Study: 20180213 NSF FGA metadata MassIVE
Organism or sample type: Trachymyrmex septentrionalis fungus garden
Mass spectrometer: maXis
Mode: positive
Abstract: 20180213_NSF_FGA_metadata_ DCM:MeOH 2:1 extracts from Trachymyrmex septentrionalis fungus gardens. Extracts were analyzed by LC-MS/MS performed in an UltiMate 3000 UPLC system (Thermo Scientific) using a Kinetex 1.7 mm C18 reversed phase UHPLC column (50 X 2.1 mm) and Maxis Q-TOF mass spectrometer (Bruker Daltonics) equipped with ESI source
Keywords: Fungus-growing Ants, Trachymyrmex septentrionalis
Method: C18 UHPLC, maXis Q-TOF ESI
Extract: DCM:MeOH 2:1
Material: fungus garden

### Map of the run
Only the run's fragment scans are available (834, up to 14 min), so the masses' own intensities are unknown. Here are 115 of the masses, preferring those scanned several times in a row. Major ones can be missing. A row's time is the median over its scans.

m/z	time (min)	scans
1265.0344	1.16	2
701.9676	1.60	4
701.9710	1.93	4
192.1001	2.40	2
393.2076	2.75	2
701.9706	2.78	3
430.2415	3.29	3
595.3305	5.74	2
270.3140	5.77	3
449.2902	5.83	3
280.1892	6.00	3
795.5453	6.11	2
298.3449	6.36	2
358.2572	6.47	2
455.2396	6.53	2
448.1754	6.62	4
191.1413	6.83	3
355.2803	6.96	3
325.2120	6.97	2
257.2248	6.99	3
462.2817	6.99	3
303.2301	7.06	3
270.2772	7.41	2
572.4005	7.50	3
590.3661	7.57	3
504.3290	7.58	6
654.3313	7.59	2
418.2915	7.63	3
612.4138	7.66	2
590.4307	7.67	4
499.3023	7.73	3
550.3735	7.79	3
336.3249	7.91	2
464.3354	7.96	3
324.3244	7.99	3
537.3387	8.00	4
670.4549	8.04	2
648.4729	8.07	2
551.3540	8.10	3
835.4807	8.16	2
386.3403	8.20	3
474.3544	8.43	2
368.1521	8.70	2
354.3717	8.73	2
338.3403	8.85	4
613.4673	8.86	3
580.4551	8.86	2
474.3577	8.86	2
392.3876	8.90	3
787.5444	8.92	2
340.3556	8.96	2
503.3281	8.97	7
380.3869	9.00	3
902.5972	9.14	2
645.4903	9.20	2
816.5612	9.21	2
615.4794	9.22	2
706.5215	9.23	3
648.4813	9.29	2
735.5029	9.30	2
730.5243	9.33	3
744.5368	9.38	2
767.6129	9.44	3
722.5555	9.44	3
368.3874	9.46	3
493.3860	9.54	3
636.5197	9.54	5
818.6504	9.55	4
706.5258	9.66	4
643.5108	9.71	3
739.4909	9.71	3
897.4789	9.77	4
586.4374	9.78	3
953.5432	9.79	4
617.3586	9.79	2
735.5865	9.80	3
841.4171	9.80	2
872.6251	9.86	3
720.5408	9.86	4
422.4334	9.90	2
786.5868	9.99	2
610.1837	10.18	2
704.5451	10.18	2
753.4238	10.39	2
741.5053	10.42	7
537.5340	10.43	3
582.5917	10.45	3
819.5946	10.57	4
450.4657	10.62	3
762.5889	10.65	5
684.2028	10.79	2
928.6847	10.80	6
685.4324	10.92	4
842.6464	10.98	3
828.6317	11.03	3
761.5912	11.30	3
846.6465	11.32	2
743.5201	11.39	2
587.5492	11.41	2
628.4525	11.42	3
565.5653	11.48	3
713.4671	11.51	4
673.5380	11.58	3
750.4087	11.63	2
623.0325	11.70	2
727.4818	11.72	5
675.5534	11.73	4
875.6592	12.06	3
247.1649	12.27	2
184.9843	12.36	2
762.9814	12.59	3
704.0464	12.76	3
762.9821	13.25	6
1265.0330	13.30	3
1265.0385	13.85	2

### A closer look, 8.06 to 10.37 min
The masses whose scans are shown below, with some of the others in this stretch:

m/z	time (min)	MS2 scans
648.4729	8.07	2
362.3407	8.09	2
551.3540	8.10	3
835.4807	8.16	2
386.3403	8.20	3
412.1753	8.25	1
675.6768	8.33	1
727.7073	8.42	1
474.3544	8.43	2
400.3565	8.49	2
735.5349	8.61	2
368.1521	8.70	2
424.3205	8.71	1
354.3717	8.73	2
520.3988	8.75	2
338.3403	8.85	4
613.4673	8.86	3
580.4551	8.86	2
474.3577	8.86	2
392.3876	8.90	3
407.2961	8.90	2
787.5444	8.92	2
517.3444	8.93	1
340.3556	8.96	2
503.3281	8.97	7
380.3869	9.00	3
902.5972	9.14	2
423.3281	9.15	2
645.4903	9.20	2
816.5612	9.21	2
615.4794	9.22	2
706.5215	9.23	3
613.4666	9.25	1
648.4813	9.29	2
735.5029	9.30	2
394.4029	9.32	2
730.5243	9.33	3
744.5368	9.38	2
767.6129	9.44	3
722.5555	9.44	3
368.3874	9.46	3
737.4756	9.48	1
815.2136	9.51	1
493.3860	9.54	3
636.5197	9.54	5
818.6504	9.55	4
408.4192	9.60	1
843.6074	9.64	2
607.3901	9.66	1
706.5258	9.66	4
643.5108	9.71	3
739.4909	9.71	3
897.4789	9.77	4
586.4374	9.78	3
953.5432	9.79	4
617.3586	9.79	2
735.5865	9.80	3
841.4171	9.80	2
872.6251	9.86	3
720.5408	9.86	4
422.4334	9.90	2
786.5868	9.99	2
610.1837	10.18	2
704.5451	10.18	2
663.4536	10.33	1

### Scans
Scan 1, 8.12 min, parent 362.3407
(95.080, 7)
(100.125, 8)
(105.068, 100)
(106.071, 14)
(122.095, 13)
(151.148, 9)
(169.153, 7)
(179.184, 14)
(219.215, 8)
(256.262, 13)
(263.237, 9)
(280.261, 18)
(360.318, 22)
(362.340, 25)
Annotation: The ion is C24H44NO+.
Peaks: 362.340 precursor; 280.261 C18H34NO+ (C6H10 lost); 263.237 C18H31O+ (C6H13N lost); 256.262 C16H34NO+; 151.148 C11H19+; 105.068 C8H9+

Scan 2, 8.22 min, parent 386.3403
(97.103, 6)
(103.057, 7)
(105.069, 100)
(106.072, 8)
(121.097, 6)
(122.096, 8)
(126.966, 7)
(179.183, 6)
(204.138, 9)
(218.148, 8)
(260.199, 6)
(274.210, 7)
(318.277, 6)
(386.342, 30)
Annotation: The ion is C26H44NO+.
Peaks: 386.342 precursor; 318.277 C21H36NO+ (C5H8 lost); 260.199 C17H26NO+; 204.138 C13H18NO+; 122.096 C8H12N+; 105.069 C8H9+

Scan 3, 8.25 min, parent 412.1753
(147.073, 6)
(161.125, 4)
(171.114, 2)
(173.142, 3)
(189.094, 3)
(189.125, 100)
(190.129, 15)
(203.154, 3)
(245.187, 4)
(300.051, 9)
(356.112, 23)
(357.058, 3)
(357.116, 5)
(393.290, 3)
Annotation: Likely metal adduct ion.

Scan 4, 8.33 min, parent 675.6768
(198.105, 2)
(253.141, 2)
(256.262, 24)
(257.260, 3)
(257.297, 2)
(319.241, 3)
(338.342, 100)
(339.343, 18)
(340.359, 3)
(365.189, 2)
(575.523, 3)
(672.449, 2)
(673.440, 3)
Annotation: The ion is C44H87N2O2+.
Peaks: 338.342 C22H44NO+; 256.262 C16H34NO+

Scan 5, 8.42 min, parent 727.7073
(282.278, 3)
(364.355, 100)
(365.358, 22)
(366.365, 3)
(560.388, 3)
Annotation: The ion at 364.355 would be the monomer if this is a proton-bound dimer. Tentative formulas, best first: C48H91N2O2+, score 0.53.

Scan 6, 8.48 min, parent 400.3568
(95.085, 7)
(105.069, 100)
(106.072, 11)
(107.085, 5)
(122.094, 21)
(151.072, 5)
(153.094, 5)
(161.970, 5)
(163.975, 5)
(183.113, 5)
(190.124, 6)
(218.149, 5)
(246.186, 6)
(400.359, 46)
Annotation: The ion is C27H46NO+. Likely class: Fatty Acyls.
Peaks: 400.359 precursor; 246.186 C16H24NO+; 107.085 C8H11+; 105.069 C8H9+; 95.085 C7H11+

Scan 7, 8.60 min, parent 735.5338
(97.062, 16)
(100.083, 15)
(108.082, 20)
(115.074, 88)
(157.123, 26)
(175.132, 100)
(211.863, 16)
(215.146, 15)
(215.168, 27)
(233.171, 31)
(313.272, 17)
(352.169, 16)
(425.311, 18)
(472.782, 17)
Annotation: Small ions: 157.123 C9H17O2+.

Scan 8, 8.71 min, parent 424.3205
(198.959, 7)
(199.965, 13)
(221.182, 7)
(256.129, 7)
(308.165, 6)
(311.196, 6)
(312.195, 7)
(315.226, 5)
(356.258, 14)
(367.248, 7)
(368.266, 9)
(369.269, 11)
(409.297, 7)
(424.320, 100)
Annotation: Losses from the precursor: C5H8 to 356.258.

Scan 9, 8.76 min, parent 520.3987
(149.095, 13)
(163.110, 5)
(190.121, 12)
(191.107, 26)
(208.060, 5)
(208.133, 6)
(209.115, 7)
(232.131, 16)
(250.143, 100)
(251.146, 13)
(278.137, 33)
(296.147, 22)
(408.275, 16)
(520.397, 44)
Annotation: Tentative formulas, best first: C31H54NO5+, score 0.78. Assuming C31H54NO5+: assigned ions: 408.275 C23H38NO5+, 296.147 C15H22NO5+, 278.137 C15H20NO4+, 250.143 C14H20NO3+, 209.115 C12H17O3+, 208.133 C12H18NO2+, 208.060 C10H10NO4+, 191.107 C12H15O2+, 190.121 C12H16NO+, 163.110 C11H15O+, 149.095 C10H13O+.

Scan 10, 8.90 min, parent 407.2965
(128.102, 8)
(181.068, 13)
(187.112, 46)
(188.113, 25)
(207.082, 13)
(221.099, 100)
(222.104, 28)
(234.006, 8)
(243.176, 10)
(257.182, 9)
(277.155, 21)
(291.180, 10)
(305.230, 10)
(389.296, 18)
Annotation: Not annotated.

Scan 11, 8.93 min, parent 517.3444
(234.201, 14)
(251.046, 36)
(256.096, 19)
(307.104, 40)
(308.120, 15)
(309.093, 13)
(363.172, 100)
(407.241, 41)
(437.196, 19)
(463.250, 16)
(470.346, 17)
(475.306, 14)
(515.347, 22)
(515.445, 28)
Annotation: The ion is C31H50O4P+. A better scan would help confirm this. Some main peaks are unassigned, so the spectrum may be mixed.

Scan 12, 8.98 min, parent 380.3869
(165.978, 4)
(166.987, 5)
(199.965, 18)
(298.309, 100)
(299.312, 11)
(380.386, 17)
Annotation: Likely formula C25H49NO ([M+H]+, ion C25H50NO+).
Peaks: 380.386 precursor; 298.309 C19H40NO+ (C6H10 lost)

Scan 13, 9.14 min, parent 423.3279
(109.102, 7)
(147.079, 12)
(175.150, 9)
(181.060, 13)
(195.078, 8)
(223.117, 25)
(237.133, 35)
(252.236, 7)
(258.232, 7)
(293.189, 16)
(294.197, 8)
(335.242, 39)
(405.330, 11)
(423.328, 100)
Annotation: Tentative formulas, best first: C22H47O7+, score 0.08. Small ions: 109.102 C8H13+.

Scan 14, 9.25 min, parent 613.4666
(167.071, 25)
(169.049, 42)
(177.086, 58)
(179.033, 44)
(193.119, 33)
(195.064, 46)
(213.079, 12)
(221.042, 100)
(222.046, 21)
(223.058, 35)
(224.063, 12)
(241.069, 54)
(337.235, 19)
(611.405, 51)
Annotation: Best ion formula, uncertain: C35H65O8+.
Peaks: 337.235 C20H33O4+; 241.069 C11H13O6+; 223.058 C11H11O5+; 221.042 C11H9O5+; 195.064 C10H11O4+; 179.033 C9H7O4+; 169.049 C8H9O4+; 167.071 C9H11O3+

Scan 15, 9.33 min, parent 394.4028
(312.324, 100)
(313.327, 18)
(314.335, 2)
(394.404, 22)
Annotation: Likely formula C26H51NO ([M+H]+, ion C26H52NO+). Likely class: Fatty Acyls.
Candidates for C26H51NO [M+H]+, with the chance of each: CCCCCCCCCCCCCCCCCCCC(=O)NC1CCCCC1 (in silico) (17%); something else (83%)
Peaks: 394.404 precursor; 312.324 C20H42NO+ (C6H10 lost)

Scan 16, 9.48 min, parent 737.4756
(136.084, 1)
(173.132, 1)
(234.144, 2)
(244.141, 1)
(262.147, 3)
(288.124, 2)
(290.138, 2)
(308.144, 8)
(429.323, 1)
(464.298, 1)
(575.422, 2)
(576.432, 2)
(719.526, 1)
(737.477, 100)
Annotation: Losses from the precursor: C6H10O5 to 575.422. Small ions: 173.132 C13H17+.

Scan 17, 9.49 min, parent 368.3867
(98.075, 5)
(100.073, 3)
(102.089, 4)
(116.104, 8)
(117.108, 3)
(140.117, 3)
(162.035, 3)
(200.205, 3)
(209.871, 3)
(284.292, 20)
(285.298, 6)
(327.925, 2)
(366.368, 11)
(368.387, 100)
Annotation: Tentatively N-hexyloctadecanamide, CCCCCCCCCCCCCCCCCC(=O)NCCCCCC or a related isomer (C24H49NO, [M+H]+).

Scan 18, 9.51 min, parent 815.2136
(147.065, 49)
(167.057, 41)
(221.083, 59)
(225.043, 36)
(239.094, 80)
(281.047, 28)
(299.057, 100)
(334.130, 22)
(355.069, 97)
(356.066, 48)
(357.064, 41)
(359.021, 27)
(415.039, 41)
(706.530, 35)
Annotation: Likely siloxane background ion.

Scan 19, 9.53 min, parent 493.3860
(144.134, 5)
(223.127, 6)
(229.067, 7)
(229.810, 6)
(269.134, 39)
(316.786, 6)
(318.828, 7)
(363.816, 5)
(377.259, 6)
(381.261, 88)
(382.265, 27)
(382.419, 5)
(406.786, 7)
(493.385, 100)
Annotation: Likely formula C28H54O5 ([M+Na]+, ion C28H54NaO5+). A better scan would help confirm this.
Candidates for C28H54O5 [M+Na]+, with the chance of each: 2-ethylhexyl 6-[6-(2-ethylhexoxy)-6-oxohexoxy]hexanoate, CCCCC(CC)COC(=O)CCCCCOCCCCCC(=O)OCC(CC)CCCC (17%); something else (83%)
Peaks: 493.385 precursor; 381.261 C20H38NaO5+; 269.134 C12H22NaO5+

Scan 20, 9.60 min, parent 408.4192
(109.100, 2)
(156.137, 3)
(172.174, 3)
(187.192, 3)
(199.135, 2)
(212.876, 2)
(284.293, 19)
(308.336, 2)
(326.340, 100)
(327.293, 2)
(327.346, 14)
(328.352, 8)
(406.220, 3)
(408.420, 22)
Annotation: Likely formula C27H53NO ([M+H]+, ion C27H54NO+). Likely class: Fatty Acyls.
Peaks: 408.420 precursor; 326.340 C21H44NO+ (C6H10 lost); 284.293 C18H38NO+

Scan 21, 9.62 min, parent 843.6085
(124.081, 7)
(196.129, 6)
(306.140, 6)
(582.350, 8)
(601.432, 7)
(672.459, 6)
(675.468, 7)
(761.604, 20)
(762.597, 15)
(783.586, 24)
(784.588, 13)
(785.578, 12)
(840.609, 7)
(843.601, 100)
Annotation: Losses from the precursor: C2H4O2 to 783.586.

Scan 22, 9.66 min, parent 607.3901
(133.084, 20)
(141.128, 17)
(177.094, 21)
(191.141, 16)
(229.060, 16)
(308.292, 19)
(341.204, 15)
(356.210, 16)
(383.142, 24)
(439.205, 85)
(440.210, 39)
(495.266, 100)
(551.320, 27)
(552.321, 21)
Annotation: Best ion formula, uncertain: C38H56O4P+.
Peaks: 495.266 C30H40O4P+; 439.205 C26H32O4P+; 383.142 C22H24O4P+; 141.128 C9H17O+

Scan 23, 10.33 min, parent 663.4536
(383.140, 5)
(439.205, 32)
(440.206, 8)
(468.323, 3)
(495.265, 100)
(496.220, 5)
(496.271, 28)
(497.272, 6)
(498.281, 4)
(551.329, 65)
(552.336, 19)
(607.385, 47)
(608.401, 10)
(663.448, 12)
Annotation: [M+H]+ of Tris(2,4-di-tert-butylphenyl)phosphate (C42H63O4P); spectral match. CC(C)(C)c1ccc(OP(=O)(Oc2ccc(C(C)(C)C)cc2C(C)(C)C)Oc2ccc(C(C)(C)C)cc2C(C)(C)C)c(C(C)(C)C)c1.
Peaks: 663.448 precursor; 551.329 C34H48O4P+; 495.265 C30H40O4P+; 439.205 C26H32O4P+; 383.140 C22H24O4P+

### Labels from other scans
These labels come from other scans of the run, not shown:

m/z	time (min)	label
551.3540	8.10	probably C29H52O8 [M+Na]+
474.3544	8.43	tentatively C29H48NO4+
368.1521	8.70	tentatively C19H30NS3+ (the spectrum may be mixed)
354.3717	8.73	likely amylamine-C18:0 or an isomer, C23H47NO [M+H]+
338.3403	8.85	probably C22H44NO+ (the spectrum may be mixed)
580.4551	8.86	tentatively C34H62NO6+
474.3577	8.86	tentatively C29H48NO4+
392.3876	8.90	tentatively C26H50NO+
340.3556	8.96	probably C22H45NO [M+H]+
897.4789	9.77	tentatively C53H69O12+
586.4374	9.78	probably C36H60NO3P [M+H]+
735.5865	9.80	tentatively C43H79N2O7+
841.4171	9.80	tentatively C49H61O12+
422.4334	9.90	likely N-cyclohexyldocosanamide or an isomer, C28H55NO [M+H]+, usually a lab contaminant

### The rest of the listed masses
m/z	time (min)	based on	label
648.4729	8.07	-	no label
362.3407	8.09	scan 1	C24H44NO+
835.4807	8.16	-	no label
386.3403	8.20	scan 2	C26H44NO+
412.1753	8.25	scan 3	probably a metal adduct ion
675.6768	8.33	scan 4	C44H87N2O2+
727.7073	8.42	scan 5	no label
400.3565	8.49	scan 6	C27H46NO+
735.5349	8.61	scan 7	no label
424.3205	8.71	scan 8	no label
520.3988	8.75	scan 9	no label
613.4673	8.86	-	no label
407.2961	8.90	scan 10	no label
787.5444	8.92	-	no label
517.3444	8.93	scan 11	probably C31H50O4P+ (the spectrum may be mixed)
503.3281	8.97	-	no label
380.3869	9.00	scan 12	probably C25H49NO [M+H]+
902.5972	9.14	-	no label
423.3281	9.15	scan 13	no label
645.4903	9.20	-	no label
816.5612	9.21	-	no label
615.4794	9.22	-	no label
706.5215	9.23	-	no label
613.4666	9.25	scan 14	tentatively C35H65O8+
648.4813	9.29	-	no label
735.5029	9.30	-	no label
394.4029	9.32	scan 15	probably C26H51NO [M+H]+
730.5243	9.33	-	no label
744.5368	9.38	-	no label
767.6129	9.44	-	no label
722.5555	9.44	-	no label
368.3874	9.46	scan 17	tentatively N-hexyloctadecanamide or an isomer, C24H49NO [M+H]+
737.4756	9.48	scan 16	no label
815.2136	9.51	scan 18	probably a siloxane background ion
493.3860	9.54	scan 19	probably C28H54O5 [M+Na]+
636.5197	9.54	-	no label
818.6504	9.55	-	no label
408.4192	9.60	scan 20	probably C27H53NO [M+H]+
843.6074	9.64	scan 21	no label
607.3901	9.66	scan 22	tentatively C38H56O4P+
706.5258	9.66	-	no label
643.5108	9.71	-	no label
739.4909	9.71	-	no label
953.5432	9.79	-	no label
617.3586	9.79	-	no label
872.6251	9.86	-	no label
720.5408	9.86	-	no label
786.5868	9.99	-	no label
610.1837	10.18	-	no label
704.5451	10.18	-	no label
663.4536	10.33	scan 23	putatively Tris(2,4-di-tert-butylphenyl)phosphate, C42H63O4P [M+H]+, usually a lab contaminant